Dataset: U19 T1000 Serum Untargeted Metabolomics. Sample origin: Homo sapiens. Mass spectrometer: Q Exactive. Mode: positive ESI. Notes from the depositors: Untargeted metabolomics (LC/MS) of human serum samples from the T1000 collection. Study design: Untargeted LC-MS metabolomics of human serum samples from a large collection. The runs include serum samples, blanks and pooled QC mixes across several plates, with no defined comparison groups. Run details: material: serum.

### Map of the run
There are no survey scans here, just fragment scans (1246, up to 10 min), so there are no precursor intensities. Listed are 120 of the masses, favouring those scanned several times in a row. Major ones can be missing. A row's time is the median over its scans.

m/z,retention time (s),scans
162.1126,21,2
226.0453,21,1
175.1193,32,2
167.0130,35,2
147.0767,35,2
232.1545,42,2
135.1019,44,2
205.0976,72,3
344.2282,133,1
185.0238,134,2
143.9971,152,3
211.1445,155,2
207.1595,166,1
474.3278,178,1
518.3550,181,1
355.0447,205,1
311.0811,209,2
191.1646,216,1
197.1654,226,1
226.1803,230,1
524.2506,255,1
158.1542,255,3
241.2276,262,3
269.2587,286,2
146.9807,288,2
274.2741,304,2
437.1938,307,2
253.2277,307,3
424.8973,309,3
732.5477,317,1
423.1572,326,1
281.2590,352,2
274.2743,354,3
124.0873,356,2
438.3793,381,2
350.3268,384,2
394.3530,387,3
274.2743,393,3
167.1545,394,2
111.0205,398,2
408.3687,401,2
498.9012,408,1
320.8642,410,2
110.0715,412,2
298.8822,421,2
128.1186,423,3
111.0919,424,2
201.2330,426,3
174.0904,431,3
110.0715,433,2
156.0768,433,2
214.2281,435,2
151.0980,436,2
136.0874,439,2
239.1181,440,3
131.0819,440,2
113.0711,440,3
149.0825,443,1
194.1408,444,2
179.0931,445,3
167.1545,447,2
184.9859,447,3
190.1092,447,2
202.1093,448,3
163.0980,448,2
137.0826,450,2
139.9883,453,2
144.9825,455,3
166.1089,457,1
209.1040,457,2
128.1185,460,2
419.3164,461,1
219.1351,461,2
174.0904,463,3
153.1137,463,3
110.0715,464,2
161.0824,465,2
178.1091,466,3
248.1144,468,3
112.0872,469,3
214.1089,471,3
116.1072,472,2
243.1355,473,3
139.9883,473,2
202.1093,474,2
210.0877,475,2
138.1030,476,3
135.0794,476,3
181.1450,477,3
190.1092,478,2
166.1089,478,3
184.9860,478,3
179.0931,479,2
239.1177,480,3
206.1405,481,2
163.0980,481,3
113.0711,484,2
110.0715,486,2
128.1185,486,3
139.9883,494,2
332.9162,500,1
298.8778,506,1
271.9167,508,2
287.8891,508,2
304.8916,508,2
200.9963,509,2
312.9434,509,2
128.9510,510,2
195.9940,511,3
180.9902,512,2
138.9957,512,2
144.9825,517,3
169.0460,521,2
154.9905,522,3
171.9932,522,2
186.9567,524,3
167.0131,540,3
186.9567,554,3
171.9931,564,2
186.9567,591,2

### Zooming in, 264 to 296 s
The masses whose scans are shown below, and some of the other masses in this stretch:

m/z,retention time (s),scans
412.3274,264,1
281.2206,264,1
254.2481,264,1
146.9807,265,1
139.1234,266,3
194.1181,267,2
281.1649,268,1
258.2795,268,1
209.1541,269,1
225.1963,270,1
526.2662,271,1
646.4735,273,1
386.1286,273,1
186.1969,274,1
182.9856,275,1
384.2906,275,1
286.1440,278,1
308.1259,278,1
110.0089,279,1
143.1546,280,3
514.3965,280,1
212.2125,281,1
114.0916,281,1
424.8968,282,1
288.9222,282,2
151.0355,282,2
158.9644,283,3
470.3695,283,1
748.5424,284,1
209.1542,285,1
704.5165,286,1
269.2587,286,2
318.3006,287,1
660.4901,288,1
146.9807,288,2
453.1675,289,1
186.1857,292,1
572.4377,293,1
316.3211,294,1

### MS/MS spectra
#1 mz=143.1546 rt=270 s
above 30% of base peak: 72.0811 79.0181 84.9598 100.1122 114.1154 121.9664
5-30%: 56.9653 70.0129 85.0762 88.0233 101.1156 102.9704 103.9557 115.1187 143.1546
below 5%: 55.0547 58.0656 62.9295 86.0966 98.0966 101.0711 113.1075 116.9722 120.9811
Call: Ion C8H19N2+, likely [M+H]+ of C8H18N2; structure open.
Peak assignments: 72.0811: C4H10N+ (loss of C4H9N) | 85.0762: C4H9N2+ (loss of C4H10) | 98.0966: C6H12N+ (loss of C2H7N) | 100.1122: C6H14N+ (loss of C2H5N) | 143.1546: C8H19N2+ precursor

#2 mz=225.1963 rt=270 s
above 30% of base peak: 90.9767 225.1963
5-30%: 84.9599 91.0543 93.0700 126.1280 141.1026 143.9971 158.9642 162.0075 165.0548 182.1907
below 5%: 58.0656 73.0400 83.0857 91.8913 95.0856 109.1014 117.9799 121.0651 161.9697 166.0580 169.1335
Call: Ion formula C13H25N2O+; adduct and structure open. A better scan would help confirm this. Some main peaks are unassigned, so the spectrum may be mixed.

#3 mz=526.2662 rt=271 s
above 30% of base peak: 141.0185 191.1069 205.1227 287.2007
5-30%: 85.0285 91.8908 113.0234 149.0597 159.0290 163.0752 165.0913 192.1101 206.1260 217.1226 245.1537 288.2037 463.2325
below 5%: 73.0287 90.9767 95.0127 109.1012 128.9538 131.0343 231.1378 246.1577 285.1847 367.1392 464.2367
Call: Ion C26H40NO10+, likely [M+NH4]+ of C26H36O10; structure open.
Peak assignments: 85.0285: C4H5O2+ | 113.0234: C5H5O3+ | 141.0185: C6H5O4+ | 149.0597: C9H9O2+ | 159.0290: C6H7O5+ | 163.0752: C10H11O2+ | 165.0913: C10H13O2+ | 191.1069: C12H15O2+ | 205.1227: C13H17O2+ | 217.1226: C14H17O2+ | 245.1537: C16H21O2+ | 287.2007: C19H27O2+ | 463.2325: C25H35O8+ (loss of CH5NO2)

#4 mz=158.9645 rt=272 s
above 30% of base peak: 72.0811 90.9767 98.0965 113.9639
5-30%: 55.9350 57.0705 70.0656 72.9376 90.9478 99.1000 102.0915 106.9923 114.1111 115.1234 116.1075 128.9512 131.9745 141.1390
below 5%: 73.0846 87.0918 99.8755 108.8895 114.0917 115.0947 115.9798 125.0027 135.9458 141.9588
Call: Likely salt cluster ion. A better scan would help confirm this.

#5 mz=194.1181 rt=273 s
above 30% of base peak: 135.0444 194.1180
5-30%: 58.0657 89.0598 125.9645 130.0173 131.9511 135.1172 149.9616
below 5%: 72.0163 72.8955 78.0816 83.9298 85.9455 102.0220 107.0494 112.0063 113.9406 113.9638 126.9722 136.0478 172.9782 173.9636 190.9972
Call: Ion formula probably C11H16NO2+.
Possible structures (probability): (3-carboxyphenyl)methyl-trimethylazanium, C[N+](C)(C)Cc1cccc(C(=O)O)c1 as [M]+ (34%) | (4-carboxyphenyl)methyl-trimethylazanium, C[N+](C)(C)Cc1ccc(C(=O)O)cc1 as [M]+ (12%) | 1,3-Benzodioxolylbutanamine, CCC(N)Cc1ccc2c(c1)OCO2 as [M+H]+ (5%) | something else (49%)
Peak assignments: 58.0657: C3H8N+ (loss of C8H8O2) | 107.0494: C7H7O+ (loss of C4H9NO) | 135.0444: C8H7O2+ (loss of C3H9N) | 135.1172: C10H15+ (loss of CHNO2) | 194.1180: C11H16NO2+ precursor

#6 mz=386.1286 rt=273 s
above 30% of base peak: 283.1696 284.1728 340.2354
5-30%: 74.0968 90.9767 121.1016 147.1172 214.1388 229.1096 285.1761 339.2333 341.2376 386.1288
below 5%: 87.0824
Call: Fragments with one fitting formula: 147.1172 C11H15+, 121.1016 C9H13+, 74.0968 C4H12N+. No confident formula. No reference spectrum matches.

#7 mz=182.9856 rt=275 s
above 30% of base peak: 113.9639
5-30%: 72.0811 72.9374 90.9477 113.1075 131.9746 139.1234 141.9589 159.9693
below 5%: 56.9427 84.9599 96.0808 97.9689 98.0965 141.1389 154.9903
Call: Likely inorganic or metal-containing ion.

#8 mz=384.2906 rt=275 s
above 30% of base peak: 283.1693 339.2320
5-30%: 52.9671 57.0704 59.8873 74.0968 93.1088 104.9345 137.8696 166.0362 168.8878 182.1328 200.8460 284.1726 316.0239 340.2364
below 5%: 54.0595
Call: Neutral losses: C2H7N to 339.2320. Formula candidates: C25H38NO2+, score 0.68. If right, neutral C25H37NO2, [M+H]+. Under C25H38NO2+: fragments: 339.2320 C23H31O2+, 283.1693 C19H23O2+, 74.0968 C4H12N+, 57.0704 C4H9+. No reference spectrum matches.

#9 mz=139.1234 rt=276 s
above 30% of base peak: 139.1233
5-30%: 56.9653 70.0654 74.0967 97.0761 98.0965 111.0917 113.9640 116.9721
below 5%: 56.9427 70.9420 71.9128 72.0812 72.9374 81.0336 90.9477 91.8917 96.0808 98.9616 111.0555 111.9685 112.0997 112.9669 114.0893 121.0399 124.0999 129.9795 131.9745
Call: Ion formula probably C8H15N2+. The call may need more than this one scan.
Peak assignments: 70.0654: C4H8N+ (loss of C4H7N) | 72.0812: C4H10N+ (loss of C4H5N) | 74.0967: C4H12N+ (loss of C4H3N) | 96.0808: C6H10N+ (loss of C2H5N) | 97.0761: C5H9N2+ (loss of C3H6) | 98.0965: C6H12N+ (loss of C2H3N) | 111.0917: C6H11N2+ (loss of C2H4) | 139.1233: C8H15N2+ precursor

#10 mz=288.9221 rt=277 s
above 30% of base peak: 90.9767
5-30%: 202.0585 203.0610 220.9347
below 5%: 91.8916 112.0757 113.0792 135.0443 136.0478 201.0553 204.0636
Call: Likely inorganic or metal-containing ion.

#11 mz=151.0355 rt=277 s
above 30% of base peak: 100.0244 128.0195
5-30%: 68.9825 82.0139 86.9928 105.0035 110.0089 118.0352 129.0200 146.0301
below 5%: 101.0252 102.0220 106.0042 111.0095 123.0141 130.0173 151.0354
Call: Likely magnesium adduct ion: MgC5H7N2O2+.

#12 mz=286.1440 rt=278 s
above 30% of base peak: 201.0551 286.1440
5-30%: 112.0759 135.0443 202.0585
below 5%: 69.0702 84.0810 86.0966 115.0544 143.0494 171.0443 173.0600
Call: C17H19NO3, seen as [M+H]+. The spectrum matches Piperine, O=C(C=CC=Cc1ccc2c(c1)OCO2)N1CCCCC1 (MSI level 2).
Peak assignments: 69.0702: C5H9+ | 84.0810: C5H10N+ tetrahydropyridinium (piperidine type) | 86.0966: C5H12N+ (piece *N1CCCCC1) | 112.0759: C6H10NO+ (piece *C(=O)N1CCCCC1) | 115.0544: C9H7+ (loss of C8H13NO3) | 135.0443: C8H7O2+ (loss of C9H13NO) | 143.0494: C10H7O+ (loss of C7H13NO2) | 171.0443: C11H7O2+ (loss of C6H13NO) | 173.0600: C11H9O2+ (piece *C=CC=Cc1ccc2c(c1)OCO2) | 201.0551: C12H9O3+ (piece *C(=O)C=CC=Cc1ccc2c(c1)OCO2) | 286.1440: C17H20NO3+ precursor

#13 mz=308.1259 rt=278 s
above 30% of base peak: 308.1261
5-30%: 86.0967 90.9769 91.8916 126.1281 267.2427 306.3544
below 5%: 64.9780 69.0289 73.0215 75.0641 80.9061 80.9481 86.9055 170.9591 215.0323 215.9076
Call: Comes out with scan 12, and together they fit one molecule, C17H19NO3, as [M+H]+ there and [M+Na]+ here. That would make the ion C17H19NNaO3+.

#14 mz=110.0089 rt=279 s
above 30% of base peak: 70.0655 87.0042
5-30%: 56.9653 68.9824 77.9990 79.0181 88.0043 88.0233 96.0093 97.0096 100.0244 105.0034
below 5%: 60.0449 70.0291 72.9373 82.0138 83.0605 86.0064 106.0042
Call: Likely magnesium adduct ion: MgC3H4NO2+.

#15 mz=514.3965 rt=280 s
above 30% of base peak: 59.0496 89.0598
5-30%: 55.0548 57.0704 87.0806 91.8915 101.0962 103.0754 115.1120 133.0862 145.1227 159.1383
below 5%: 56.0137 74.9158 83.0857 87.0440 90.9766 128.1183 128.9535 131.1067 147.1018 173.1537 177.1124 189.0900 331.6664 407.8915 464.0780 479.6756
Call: Ion formula probably C25H56NO9+.
Peak assignments: 55.0548: C4H7+ | 57.0704: C4H9+ | 59.0496: C3H7O+ | 87.0440: C4H7O2+ | 87.0806: C5H11O+ | 89.0598: C4H9O2+ | 101.0962: C6H13O+ | 103.0754: C5H11O2+ | 115.1120: C7H15O+ | 131.1067: C7H15O2+ | 133.0862: C6H13O3+ | 145.1227: C8H17O2+ | 159.1383: C9H19O2+

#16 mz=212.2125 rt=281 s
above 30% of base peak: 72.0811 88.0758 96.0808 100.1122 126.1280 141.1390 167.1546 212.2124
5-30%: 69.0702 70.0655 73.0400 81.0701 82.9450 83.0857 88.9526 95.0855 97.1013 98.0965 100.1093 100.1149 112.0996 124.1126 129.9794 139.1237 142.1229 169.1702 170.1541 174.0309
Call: Ion C12H26N3+, likely [M+H]+ of C12H25N3; structure open.
Peak assignments: 69.0702: C5H9+ (loss of C7H17N3) | 70.0655: C4H8N+ (loss of C8H18N2) | 72.0811: C4H10N+ (loss of C8H16N2) | 81.0701: C6H9+ (loss of C6H17N3) | 83.0857: C6H11+ (loss of C6H15N3) | 95.0855: C7H11+ (loss of C5H15N3) | 96.0808: C6H10N+ (loss of C6H16N2) | 97.1013: C7H13+ (loss of C5H13N3) | 98.0965: C6H12N+ (loss of C6H14N2) | 100.1122: C6H14N+ (loss of C6H12N2) | 124.1126: C8H14N+ (loss of C4H12N2) | 126.1280: C8H16N+ (loss of C4H10N2) | 139.1237: C8H15N2+ (loss of C4H11N) | 141.1390: C8H17N2+ (loss of C4H9N) | 167.1546: C10H19N2+ (loss of C2H7N) | 169.1702: C10H21N2+ (loss of C2H5N) | 212.2124: C12H26N3+ precursor

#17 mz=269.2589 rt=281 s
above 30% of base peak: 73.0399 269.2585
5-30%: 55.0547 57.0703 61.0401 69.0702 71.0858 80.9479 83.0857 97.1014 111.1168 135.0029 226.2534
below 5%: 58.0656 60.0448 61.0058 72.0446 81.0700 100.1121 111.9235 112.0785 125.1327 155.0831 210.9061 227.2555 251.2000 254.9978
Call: Ion C16H33N2O+, likely [M+H]+ of C16H32N2O; structure open.
Peak assignments: 55.0547: C4H7+ | 57.0703: C4H9+ | 60.0448: C2H6NO+ | 69.0702: C5H9+ | 71.0858: C5H11+ (loss of C11H22N2O) | 73.0399: C2H5N2O+ (loss of C14H28) | 83.0857: C6H11+ (loss of C10H22N2O) | 97.1014: C7H13+ (loss of C9H20N2O) | 111.1168: C8H15+ (loss of C8H18N2O) | 226.2534: C15H32N+ (loss of HNCO) | 269.2585: C16H33N2O+ precursor

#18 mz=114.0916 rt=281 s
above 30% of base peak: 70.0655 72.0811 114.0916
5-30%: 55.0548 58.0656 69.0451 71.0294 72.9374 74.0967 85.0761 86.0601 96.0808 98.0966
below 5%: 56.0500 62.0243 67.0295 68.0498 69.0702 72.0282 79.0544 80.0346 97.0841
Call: Ion C6H12NO+, likely [M+H]+ of C6H11NO; structure open.
Possible structures for C6H11NO [M+H]+ (probability): 3-iminohexan-2-one, CCCC(=N)C(C)=O (8%) | 2-Acetylpyrrolidine, CC(=O)C1CCCN1 (5%) | 5-iminohexan-2-one, CC(=N)CCC(C)=O (3%) | something else (84%)
Peak assignments: 55.0548: C4H7+ (loss of C2H5NO) | 58.0656: C3H8N+ (loss of C3H4O) | 70.0655: C4H8N+ (loss of C2H4O) | 72.0811: C4H10N+ (loss of C2H2O) | 79.0544: C6H7+ (loss of H2O + NH3) | 86.0601: C4H8NO+ (loss of C2H4) | 96.0808: C6H10N+ (loss of H2O) | 114.0916: C6H12NO+ precursor

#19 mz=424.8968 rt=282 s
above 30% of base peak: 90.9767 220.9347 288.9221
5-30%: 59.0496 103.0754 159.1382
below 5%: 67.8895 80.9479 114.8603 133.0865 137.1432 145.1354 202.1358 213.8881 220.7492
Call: Fragments with one fitting formula: 159.1382 C9H19O2+, 103.0754 C5H11O2+, 59.0496 C3H7O+. No confident formula. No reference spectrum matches.

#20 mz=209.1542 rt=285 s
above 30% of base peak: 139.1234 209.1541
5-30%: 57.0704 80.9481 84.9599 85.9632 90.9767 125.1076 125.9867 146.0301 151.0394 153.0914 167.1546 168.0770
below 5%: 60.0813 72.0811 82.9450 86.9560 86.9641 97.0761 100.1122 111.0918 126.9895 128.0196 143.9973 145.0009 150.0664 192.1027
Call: Ion formula probably C13H21O2+. The call may need more than this one scan. Some main peaks are unassigned, so the spectrum may be mixed.

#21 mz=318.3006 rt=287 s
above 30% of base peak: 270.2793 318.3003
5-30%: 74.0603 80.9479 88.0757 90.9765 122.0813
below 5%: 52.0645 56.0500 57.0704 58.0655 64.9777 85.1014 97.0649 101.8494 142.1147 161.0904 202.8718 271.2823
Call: [M+H]+ of C18H39NO3; a weak lead is N,N-bis(2-hydroxyethyl)tetradecan-1-amine oxide, CCCCCCCCCCCCCC[N+]([O-])(CCO)CCO or something close to it.
Peak assignments: 56.0500: C3H6N+ | 57.0704: C4H9+ | 58.0655: C3H8N+ | 74.0603: C3H8NO+ | 85.1014: C6H13+ | 88.0757: C4H10NO+ | 97.0649: C6H9O+ | 122.0813: C4H12NO3+ (loss of C14H28) | 270.2793: C17H36NO+ (loss of CH4O2) | 318.3003: C18H40NO3+ precursor

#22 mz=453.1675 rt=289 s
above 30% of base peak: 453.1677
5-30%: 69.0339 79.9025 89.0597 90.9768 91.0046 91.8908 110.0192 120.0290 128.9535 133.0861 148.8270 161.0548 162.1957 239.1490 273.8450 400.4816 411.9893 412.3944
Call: Ion formula probably C24H30KO6+. A better scan would help confirm this.

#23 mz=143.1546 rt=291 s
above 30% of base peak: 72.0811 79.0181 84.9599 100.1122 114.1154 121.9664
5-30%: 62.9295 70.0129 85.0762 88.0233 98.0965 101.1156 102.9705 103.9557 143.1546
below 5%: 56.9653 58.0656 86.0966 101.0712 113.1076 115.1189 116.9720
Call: Ion C8H19N2+, likely [M+H]+ of C8H18N2; structure open.
Peak assignments: 72.0811: C4H10N+ (loss of C4H9N) | 85.0762: C4H9N2+ (loss of C4H10) | 86.0966: C5H12N+ (loss of C3H7N) | 98.0965: C6H12N+ (loss of C2H7N) | 100.1122: C6H14N+ (loss of C2H5N) | 143.1546: C8H19N2+ precursor

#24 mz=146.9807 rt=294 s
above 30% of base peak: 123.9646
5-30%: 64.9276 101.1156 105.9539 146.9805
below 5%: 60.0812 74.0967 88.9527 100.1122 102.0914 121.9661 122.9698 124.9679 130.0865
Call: Likely inorganic or metal-containing ion.

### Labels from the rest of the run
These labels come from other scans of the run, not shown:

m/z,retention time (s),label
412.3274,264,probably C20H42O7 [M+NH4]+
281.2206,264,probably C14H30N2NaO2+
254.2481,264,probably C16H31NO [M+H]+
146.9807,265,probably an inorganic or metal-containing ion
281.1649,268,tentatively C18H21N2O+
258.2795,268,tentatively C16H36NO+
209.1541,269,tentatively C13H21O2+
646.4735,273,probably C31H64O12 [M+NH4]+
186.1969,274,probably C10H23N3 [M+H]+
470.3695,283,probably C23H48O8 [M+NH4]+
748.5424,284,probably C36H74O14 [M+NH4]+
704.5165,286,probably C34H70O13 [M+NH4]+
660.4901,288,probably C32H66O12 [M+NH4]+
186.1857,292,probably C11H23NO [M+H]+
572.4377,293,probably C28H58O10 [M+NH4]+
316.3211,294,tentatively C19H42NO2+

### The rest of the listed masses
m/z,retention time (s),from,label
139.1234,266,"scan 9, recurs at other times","tentatively C8H15N2+ (perhaps background, or a peak's tail)"
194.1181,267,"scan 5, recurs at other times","tentatively C11H16NO2+ (perhaps background, or a peak's tail)"
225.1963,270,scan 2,probably C13H25N2O+ (the spectrum may be mixed)
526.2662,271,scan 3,probably C26H36O10 [M+NH4]+
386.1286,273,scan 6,unknown
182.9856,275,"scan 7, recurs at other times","probably an inorganic or metal-containing ion (perhaps background, or a peak's tail)"
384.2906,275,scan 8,unknown
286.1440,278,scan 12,"putatively Piperine, C17H19NO3 [M+H]+"
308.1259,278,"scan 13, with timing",probably [M+Na]+ of the molecule that gives 286.1440 (putatively Piperine)
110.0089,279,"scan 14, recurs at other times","probably a magnesium adduct ion (perhaps background, or a peak's tail)"
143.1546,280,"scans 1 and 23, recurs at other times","probably C8H18N2 [M+H]+ (perhaps background, or a peak's tail)"
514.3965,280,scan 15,tentatively C25H56NO9+
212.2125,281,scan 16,probably C12H25N3 [M+H]+
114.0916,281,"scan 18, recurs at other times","probably C6H11NO [M+H]+ (perhaps background, or a peak's tail)"
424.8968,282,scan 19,unknown
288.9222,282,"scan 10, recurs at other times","probably an inorganic or metal-containing ion (perhaps background, or a peak's tail)"
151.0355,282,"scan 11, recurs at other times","probably a magnesium adduct ion (perhaps background, or a peak's tail)"
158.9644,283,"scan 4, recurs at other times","probably a salt cluster ion (perhaps background, or a peak's tail)"
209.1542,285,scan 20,tentatively C13H21O2+ (the spectrum may be mixed)
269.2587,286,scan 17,probably C16H32N2O [M+H]+
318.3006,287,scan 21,"tentatively N,N-bis(2-hydroxyethyl)tetradecan-1-amine oxide or an isomer, C18H39NO3 [M+H]+, usually a lab contaminant"
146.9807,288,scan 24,probably an inorganic or metal-containing ion
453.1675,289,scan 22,tentatively C24H30KO6+

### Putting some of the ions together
- At 278 s, 2 masses probably come from one molecule, putatively Piperine (C17H19NO3): 286.1440 [M+H]+ and 308.1259 [M+Na]+.